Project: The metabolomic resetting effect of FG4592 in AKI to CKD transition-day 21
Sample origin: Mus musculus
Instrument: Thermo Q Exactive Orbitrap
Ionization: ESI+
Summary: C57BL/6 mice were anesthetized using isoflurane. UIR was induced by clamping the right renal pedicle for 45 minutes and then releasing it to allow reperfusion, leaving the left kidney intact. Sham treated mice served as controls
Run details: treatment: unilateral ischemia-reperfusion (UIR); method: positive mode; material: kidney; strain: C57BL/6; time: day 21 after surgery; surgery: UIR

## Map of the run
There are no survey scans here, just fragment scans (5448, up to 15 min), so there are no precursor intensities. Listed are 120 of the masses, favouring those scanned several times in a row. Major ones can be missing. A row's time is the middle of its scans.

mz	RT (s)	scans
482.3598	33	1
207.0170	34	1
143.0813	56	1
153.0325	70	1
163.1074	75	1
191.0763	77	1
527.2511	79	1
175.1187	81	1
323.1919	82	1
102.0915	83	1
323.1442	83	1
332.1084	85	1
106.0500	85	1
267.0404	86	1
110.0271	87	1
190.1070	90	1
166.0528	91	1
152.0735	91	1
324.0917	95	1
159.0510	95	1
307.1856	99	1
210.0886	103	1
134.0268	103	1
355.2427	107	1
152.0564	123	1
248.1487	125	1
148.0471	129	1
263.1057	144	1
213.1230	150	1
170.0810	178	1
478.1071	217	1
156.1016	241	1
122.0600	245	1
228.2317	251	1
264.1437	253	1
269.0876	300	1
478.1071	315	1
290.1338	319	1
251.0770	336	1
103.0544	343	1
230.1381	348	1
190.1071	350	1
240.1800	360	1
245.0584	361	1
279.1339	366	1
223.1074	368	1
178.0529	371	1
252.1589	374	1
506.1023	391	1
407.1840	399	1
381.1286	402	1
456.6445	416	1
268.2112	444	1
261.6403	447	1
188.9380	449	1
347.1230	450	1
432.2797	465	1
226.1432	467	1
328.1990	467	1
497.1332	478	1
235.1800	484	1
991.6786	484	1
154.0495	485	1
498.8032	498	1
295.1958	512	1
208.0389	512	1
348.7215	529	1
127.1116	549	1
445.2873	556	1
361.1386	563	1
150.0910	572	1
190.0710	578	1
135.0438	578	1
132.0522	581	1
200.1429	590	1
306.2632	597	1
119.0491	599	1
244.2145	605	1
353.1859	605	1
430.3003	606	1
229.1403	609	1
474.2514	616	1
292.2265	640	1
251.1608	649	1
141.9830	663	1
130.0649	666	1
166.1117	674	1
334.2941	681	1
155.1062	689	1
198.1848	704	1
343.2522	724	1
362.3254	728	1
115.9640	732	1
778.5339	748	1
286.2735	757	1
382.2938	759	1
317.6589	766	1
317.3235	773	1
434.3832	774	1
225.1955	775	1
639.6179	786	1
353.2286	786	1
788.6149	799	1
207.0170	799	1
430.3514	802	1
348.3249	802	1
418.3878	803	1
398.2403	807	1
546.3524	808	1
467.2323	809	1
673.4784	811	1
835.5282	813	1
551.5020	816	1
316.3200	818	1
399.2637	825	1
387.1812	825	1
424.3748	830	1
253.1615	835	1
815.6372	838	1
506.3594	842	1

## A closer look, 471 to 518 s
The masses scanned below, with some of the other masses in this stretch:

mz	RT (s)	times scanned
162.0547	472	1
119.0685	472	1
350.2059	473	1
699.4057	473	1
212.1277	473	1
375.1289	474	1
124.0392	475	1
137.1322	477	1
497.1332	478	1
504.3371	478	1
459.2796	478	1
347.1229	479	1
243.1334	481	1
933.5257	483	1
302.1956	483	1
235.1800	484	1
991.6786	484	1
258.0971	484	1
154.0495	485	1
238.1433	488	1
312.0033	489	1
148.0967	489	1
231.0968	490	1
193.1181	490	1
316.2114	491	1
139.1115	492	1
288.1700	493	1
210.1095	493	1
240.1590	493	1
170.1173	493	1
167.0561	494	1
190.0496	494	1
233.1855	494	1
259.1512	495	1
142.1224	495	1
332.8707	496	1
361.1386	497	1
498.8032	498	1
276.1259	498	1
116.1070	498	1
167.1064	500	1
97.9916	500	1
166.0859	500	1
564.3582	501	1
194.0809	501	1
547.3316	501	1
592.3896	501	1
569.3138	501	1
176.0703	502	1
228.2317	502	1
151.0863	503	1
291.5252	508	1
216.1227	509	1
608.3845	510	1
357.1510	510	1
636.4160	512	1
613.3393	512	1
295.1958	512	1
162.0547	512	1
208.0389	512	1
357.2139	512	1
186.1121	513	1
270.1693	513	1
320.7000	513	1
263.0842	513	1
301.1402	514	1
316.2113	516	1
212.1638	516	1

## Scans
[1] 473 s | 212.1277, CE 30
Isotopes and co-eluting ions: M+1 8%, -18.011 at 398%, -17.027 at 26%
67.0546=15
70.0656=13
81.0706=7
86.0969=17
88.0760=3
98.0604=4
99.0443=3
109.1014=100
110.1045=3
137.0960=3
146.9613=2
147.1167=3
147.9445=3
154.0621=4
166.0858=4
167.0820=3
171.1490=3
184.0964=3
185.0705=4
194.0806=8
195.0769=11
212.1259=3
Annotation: Likely formula C11H17NO3 ([M+H]+, ion C11H18NO3+). (p = 0.82). Likely class: Carboxylic acids and derivatives.
Peaks: 212.1259 precursor; 109.1014 C8H13+; 86.0969 C5H12N+; 81.0706 C6H9+; 70.0656 C4H8N+; 67.0546 C5H7+

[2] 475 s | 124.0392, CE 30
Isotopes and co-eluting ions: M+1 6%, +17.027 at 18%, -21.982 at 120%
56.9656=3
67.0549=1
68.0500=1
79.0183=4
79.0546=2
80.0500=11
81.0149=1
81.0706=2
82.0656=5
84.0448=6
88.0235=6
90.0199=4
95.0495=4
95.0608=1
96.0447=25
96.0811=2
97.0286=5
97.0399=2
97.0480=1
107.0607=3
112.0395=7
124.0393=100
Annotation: [M+H]+ of C6H5NO2; best candidate, uncertain: nicotinic acid, O=C(O)c1cccnc1. (p = 0.58). Likely class: Pyridines and derivatives.
Peaks: 124.0393 precursor; 97.0286 C5H5O2+ loss of HCN; 96.0447 C5H6NO+ loss of CO; 80.0500 C5H6N+ loss of CO2; 79.0183 C5H3O+ loss of CH3NO; 68.0500 C4H6N+ loss of C2O2
Candidates for C6H5NO2 [M+H]+, with the chance of each: nicotinic acid, O=C(O)c1cccnc1: 58%; Isonicotinic acid, O=C(O)c1ccncc1: 8%; not listed: 34%

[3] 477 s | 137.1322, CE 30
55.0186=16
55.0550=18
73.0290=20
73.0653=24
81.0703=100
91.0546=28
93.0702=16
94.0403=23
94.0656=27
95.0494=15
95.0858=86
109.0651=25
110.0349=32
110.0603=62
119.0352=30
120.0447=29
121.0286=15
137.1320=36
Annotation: Composition C10H17+; not identified further. The spectrum may be mixed.

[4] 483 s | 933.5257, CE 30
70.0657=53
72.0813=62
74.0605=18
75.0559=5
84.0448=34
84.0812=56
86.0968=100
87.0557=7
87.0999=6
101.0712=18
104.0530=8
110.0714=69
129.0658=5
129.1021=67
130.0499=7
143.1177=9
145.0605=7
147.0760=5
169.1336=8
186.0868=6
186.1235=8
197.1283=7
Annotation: Small ions: 169.1336 C9H17N2O+, 145.0605 C5H9N2O3+, 143.1177 C7H15N2O+, 130.0499 C5H8NO3+, 129.1021 C6H13N2O+, 129.0658 C5H9N2O2+, 110.0714 C5H8N3+, 101.0712 C4H9N2O+, 87.0557 C3H7N2O+, 86.0968 C5H12N+, 84.0812 C5H10N+, 84.0448 C4H6NO+, 75.0559 C2H7N2O+, 74.0605 C3H8NO+, 72.0813 C4H10N+, 70.0657 C4H8N+. The spectrum may be mixed.

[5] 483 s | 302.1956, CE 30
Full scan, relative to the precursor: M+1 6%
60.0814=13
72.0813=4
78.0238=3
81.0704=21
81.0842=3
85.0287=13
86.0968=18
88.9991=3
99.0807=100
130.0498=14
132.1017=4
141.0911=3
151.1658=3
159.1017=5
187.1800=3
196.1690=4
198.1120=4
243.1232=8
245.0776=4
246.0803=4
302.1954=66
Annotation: Likely formula C15H27NO5 ([M+H]+, ion C15H28NO5+). (p = 0.71).
Peaks: 302.1954 precursor; 243.1232 C12H19O5+ loss of C3H9N; 159.1017 C8H15O3+; 130.0498 C5H8NO3+; 99.0807 C6H11O+; 86.0968 C5H12N+; 85.0287 C4H5O2+; 81.0704 C6H9+; 60.0814 C3H10N+

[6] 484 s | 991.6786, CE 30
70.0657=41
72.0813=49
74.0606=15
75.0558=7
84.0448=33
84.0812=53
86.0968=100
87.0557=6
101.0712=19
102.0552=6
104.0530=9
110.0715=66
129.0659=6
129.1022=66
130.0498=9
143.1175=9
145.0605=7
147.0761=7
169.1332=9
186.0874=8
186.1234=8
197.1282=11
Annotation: Small ions: 147.0761 C5H11N2O3+, 145.0605 C5H9N2O3+, 143.1175 C7H15N2O+, 130.0498 C5H8NO3+, 129.1022 C6H13N2O+, 129.0659 C5H9N2O2+, 110.0715 C5H8N3+, 102.0552 C4H8NO2+, 101.0712 C4H9N2O+, 87.0557 C3H7N2O+, 86.0968 C5H12N+, 84.0812 C5H10N+, 84.0448 C4H6NO+, 75.0558 C2H7N2O+, 74.0606 C3H8NO+, 72.0813 C4H10N+, 70.0657 C4H8N+. The spectrum may be mixed.

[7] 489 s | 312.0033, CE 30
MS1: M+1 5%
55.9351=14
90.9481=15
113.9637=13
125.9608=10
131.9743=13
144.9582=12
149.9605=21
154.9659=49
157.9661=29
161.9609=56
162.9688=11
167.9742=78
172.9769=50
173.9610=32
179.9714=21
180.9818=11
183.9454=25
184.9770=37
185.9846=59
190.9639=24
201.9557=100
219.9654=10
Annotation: Reads as inorganic or metal-containing ion. (p = 0.80)

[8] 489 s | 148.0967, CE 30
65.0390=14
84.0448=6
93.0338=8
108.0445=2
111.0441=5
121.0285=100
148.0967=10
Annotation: Composition C6H14NO3+; not identified further. Some main peaks are unassigned, so the spectrum may be mixed. The spectrum may be mixed.

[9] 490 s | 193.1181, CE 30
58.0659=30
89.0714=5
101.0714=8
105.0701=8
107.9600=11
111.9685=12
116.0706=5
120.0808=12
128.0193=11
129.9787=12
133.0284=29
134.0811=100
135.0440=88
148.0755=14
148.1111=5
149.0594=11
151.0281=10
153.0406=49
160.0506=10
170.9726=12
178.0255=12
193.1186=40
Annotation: Ion formula probably C7H17N2O4+. This spectrum alone may not be enough to confirm it. The spectrum may be mixed.

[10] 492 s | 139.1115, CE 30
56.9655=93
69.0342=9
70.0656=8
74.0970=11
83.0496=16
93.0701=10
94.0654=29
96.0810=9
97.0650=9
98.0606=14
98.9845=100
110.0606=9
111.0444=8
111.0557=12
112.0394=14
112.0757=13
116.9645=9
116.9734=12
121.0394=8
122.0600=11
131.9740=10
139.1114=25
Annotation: Composition C9H15O+; not identified further. May be an in-source fragment. Some main peaks are unassigned, so the spectrum may be mixed. The spectrum may be mixed.

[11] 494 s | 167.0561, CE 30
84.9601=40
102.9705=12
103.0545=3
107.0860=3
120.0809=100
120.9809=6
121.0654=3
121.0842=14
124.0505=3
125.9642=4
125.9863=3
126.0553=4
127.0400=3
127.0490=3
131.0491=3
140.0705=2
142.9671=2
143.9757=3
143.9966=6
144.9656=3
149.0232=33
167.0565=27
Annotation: Ion formula probably C6H7N4O2+. This spectrum alone may not be enough to confirm it. Some main peaks are unassigned, so the spectrum may be mixed. The spectrum may be mixed.

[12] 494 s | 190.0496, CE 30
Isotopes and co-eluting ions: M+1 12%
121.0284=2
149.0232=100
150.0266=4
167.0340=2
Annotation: Ion formula probably C10H8NO3+. (p = 0.57).
Peaks: 149.0232 C8H5O3+ loss of C2H3N

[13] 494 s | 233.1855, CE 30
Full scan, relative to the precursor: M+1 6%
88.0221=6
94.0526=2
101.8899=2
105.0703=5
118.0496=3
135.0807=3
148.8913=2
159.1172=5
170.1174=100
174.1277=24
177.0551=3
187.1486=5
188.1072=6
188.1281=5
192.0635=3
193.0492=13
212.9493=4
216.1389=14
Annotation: Ion formula probably C11H25N2O3+. This spectrum alone may not be enough to confirm it. (p = 0.81).
Peaks: 188.1281 C9H18NO3+ loss of C2H7N; 170.1174 C9H16NO2+; 105.0703 C8H9+
Candidates for C11H21NO3 [M+NH4]+, with the chance of each: CN(C)C(=O)CCCCCCCC(=O)O (in silico): 6%; ethyl 9-amino-9-oxononanoate, CCOC(=O)CCCCCCCC(N)=O: 4%; not listed: 90%

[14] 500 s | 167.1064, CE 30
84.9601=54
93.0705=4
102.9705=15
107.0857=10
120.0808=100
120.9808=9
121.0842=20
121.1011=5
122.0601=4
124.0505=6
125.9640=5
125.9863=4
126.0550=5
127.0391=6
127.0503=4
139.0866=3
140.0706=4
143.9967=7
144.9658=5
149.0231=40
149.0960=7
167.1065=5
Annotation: Small ions: 149.0960 C10H13O+, 124.0505 C5H6N3O+, 120.0808 C8H10N+, 107.0857 C8H11+. The spectrum may be mixed.

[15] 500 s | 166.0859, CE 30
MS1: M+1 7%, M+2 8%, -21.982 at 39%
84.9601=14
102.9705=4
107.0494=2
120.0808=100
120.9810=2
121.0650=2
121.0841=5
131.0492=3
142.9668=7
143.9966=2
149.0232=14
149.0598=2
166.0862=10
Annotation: Composition C9H12NO2+; not identified further. May be an in-source fragment. (p = 1.00).
Peaks: 166.0862 precursor; 120.0808 C8H10N+ loss of CH2O2

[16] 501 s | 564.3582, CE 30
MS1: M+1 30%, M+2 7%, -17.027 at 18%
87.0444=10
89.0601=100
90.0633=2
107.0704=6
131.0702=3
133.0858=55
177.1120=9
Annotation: C24H50O13, [M+NH4]+: dodecaethylene glycol or an isomer (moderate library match). OCCOCCOCCOCCOCCOCCOCCOCCOCCOCCOCCOCCO. (Organic oxygen compounds / Organooxygen compounds).
Peaks: 177.1120 C8H17O4+; 133.0858 C6H13O3+; 131.0702 C6H11O3+; 89.0601 C4H9O2+; 87.0444 C4H7O2+

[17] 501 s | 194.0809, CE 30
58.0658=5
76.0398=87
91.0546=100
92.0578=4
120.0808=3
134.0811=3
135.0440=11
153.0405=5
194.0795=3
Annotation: [M+H]+ of C10H11NO3: Phenylacetylglycine, O=C(O)CNC(=O)Cc1ccccc1. (p = 0.93). Likely class: Carboxylic acids and derivatives.
Peaks: 194.0795 precursor; 135.0440 C8H7O2+ loss of C2H5NO; 91.0546 C7H7+ benzyl/tropylium; 76.0398 C2H6NO2+; 58.0658 C3H8N+
Candidates for C10H11NO3 [M+H]+, with the chance of each: Phenylacetylglycine, O=C(O)CNC(=O)Cc1ccccc1: 93%; not listed: 7%

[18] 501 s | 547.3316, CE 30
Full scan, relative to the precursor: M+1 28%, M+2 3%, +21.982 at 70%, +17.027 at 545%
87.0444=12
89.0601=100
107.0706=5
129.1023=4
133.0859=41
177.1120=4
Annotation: Comes out with scan 16, and the two masses fit one molecule, C24H50O13, as [M+NH4]+ there and [M+H]+ here. Likely dodecaethylene glycol, OCCOCCOCCOCCOCCOCCOCCOCCOCCOCCOCCOCCO (C24H50O13, [M+H]+). (p = 0.84). Likely class: Organooxygen compounds.
Peaks: 133.0859 C6H13O3+; 107.0706 C4H11O3+; 89.0601 C4H9O2+; 87.0444 C4H7O2+
Candidates for C24H50O13 [M+H]+, with the chance of each: dodecaethylene glycol, OCCOCCOCCOCCOCCOCCOCCOCCOCCOCCOCCOCCO: 84%; not listed: 16%

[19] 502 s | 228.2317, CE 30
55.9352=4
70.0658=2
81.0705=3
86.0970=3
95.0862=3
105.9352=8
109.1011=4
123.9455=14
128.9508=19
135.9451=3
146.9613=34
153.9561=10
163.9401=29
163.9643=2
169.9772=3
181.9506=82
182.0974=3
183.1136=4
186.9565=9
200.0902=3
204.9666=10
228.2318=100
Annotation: Reads as inorganic or metal-containing ion. (p = 0.80) The spectrum may be mixed.

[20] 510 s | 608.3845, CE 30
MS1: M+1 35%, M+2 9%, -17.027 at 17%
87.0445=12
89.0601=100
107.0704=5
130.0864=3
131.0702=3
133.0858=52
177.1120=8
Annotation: Tentative: HO-PEG13-OH (C26H54O14, [M+NH4]+), OCCOCCOCCOCCOCCOCCOCCOCCOCCOCCOCCOCCOCCO, or a close isomer.
Peaks: 177.1120 C8H17O4+; 133.0858 C6H13O3+; 89.0601 C4H9O2+; 87.0445 C4H7O2+

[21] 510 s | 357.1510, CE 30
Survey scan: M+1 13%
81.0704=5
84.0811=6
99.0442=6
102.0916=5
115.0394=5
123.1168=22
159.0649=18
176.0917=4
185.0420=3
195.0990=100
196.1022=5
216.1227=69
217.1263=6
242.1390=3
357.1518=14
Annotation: Likely formula C15H26O8 ([M+Na]+, ion C15H26NaO8+). (p = 0.98).
Peaks: 357.1518 precursor; 195.0990 C9H16NaO3+; 159.0649 C7H11O4+; 123.1168 C9H15+; 115.0394 C5H7O3+; 99.0442 C5H7O2+; 81.0704 C6H9+

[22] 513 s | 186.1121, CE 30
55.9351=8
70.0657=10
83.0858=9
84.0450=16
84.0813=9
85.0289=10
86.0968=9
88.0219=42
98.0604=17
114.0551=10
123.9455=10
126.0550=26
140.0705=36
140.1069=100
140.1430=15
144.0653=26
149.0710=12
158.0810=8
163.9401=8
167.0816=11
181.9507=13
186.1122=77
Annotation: Composition C9H16NO3+; not identified further. (p = 1.00).
Peaks: 186.1122 precursor; 158.0810 C7H12NO3+ loss of C2H4; 144.0653 C6H10NO3+ loss of C3H6; 140.1069 C8H14NO+ loss of CH2O2; 140.0705 C7H10NO2+ loss of C2H6O; 126.0550 C6H8NO2+ loss of C3H8O; 114.0551 C5H8NO2+ loss of C4H8O; 98.0604 C5H8NO+ loss of C4H8O2; 86.0968 C5H12N+; 85.0289 C4H5O2+; 84.0813 C5H10N+; 84.0450 C4H6NO+; 83.0858 C6H11+; 70.0657 C4H8N+

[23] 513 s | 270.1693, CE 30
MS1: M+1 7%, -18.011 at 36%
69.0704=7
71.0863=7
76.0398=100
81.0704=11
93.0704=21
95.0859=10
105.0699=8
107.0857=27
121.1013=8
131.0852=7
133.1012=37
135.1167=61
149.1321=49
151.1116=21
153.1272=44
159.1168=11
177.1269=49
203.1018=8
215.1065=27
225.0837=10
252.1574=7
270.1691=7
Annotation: Composition C14H24NO4+; not identified further. (p = 1.00). Likely class: Carboxylic acids and derivatives.
Peaks: 270.1691 precursor; 177.1269 C12H17O+ loss of C2H7NO3; 159.1168 C12H15+; 153.1272 C10H17O+; 151.1116 C10H15O+; 149.1321 C11H17+; 135.1167 C10H15+; 133.1012 C10H13+; 131.0852 C10H11+; 121.1013 C9H13+; 107.0857 C8H11+; 105.0699 C8H9+; 95.0859 C7H11+; 93.0704 C7H9+; 81.0704 C6H9+; 76.0398 C2H6NO2+; 71.0863 C5H11+; 69.0704 C5H9+
Candidates for C14H23NO4 [M+H]+, with the chance of each: CCCCCC1C(=O)CCC1CC(=O)NCC(=O)O (in silico): 12%; not listed: 88%

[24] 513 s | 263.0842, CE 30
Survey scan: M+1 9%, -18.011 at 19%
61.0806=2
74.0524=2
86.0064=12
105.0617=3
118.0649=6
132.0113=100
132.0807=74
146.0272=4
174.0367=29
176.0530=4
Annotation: Composition C13H15N2O2S+; not identified further. (p = 0.98).
Peaks: 174.0367 C10H8NS+ loss of C3H7NO2; 132.0807 C9H10N+; 132.0113 C4H6NO2S+; 118.0649 C8H8N+; 86.0064 C3H4NS+

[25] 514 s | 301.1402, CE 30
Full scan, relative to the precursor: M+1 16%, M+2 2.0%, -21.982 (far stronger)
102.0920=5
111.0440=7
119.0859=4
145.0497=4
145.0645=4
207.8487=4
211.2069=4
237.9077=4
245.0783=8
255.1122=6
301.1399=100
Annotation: Composition C16H22NaO4+; not identified further. (p = 0.97).
Peaks: 301.1399 precursor; 245.0783 C12H14NaO4+ loss of C4H8; 145.0645 C10H9O+; 145.0497 C6H9O4+; 119.0859 C9H11+; 111.0440 C6H7O2+

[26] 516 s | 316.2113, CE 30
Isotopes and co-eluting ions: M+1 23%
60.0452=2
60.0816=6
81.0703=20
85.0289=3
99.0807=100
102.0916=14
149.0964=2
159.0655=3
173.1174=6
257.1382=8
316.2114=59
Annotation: Composition C16H30NO5+; not identified further. (p = 0.99).
Peaks: 316.2114 precursor; 257.1382 C13H21O5+ loss of C3H9N; 173.1174 C9H17O3+; 102.0916 C5H12NO+; 99.0807 C6H11O+; 81.0703 C6H9+; 60.0816 C3H10N+

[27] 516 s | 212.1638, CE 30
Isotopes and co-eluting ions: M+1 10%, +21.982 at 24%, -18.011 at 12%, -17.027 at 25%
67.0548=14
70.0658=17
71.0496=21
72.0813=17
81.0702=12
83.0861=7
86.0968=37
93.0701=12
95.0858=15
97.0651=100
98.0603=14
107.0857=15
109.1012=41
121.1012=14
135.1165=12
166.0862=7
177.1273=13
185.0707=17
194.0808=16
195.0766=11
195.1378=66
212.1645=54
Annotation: Composition C12H22NO2+; not identified further. (p = 0.96).
Peaks: 212.1645 precursor; 195.1378 C12H19O2+ loss of NH3; 177.1273 C12H17O+ loss of H2O + NH3; 135.1165 C10H15+ loss of C2H7NO2; 121.1012 C9H13+ loss of C3H9NO2; 109.1012 C8H13+; 107.0857 C8H11+; 98.0603 C5H8NO+; 97.0651 C6H9O+; 95.0858 C7H11+; 93.0701 C7H9+; 86.0968 C5H12N+; 83.0861 C6H11+; 81.0702 C6H9+; 72.0813 C4H10N+; 71.0496 C4H7O+; 70.0658 C4H8N+; 67.0548 C5H7+

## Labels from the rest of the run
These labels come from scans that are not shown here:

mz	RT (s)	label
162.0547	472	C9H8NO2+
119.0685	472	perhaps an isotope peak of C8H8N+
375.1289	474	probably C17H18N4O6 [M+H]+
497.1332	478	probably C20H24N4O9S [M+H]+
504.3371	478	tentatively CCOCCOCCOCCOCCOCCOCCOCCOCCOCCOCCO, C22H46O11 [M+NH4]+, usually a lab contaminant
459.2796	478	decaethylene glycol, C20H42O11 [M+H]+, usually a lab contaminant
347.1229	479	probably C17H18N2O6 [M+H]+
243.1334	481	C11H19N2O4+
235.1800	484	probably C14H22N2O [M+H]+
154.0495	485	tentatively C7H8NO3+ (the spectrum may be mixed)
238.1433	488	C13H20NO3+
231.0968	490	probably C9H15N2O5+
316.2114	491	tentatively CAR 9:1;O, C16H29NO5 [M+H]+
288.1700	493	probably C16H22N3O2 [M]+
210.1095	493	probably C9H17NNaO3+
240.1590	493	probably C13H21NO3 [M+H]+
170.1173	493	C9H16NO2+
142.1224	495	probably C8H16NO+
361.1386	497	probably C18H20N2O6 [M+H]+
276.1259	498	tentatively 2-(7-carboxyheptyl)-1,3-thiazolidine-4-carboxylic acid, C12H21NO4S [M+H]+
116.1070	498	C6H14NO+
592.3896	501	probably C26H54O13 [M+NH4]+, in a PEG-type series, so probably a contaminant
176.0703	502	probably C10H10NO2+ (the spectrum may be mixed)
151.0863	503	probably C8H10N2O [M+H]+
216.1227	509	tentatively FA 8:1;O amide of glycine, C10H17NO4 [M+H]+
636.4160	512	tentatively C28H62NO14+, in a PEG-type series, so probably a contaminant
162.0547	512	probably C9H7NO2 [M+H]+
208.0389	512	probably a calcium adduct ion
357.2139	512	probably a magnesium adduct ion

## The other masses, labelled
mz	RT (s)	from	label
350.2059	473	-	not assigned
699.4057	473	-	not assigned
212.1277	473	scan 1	probably C11H17NO3 [M+H]+
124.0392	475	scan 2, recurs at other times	tentatively nicotinic acid, C6H5NO2 [M+H]+ (perhaps background, or a peak's tail)
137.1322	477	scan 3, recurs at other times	probably C10H17+ (the spectrum may be mixed) (perhaps background, or a peak's tail)
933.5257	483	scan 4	not assigned
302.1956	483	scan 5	probably C15H27NO5 [M+H]+
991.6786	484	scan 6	not assigned
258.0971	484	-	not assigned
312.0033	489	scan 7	probably an inorganic or metal-containing ion
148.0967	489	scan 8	probably C6H14NO3+ (the spectrum may be mixed)
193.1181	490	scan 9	tentatively C7H17N2O4+ (the spectrum may be mixed)
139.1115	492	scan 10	probably C9H15O+ (the spectrum may be mixed)
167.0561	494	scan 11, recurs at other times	tentatively C6H7N4O2+ (the spectrum may be mixed) (perhaps background, or a peak's tail)
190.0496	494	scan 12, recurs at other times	tentatively C10H8NO3+ (perhaps background, or a peak's tail)
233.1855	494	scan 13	tentatively C11H25N2O3+
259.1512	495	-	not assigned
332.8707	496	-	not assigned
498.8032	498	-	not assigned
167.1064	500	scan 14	not assigned
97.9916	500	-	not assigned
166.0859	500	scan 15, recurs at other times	C9H12NO2+ (perhaps background, or a peak's tail)
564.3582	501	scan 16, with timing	probably [M+NH4]+ of the molecule that gives 547.3316 (likely dodecaethylene glycol), usually a lab contaminant
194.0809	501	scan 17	Phenylacetylglycine, C10H11NO3 [M+H]+
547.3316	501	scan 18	likely dodecaethylene glycol, C24H50O13 [M+H]+, usually a lab contaminant
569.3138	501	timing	probably [M+Na]+ of the molecule that gives 547.3316 (likely dodecaethylene glycol), usually a lab contaminant
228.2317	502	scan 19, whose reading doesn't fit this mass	not assigned
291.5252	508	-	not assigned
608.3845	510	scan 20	tentatively HO-PEG13-OH or an isomer, C26H54O14 [M+NH4]+, usually a lab contaminant
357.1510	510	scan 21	probably C15H26O8 [M+Na]+
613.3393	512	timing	probably [M+Na]+ of the molecule that gives 608.3845 (tentatively HO-PEG13-OH or an isomer), usually a lab contaminant
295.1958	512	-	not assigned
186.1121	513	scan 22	C9H16NO3+
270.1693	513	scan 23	C14H24NO4+
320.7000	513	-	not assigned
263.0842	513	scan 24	C13H15N2O2S+
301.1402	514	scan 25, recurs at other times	C16H22NaO4+ (perhaps background, or a peak's tail)
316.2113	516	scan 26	C16H30NO5+
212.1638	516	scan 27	C12H22NO2+

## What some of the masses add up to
- At 501 s, 3 masses probably come from one molecule, likely dodecaethylene glycol (C24H50O13), usually a lab contaminant: 547.3316 [M+H]+, 569.3138 [M+Na]+ and 564.3582 [M+NH4]+.
- At 510 s, 2 masses probably come from one molecule, tentatively HO-PEG13-OH or an isomer (C26H54O14), usually a lab contaminant: 608.3845 [M+NH4]+ and 613.3393 [M+Na]+.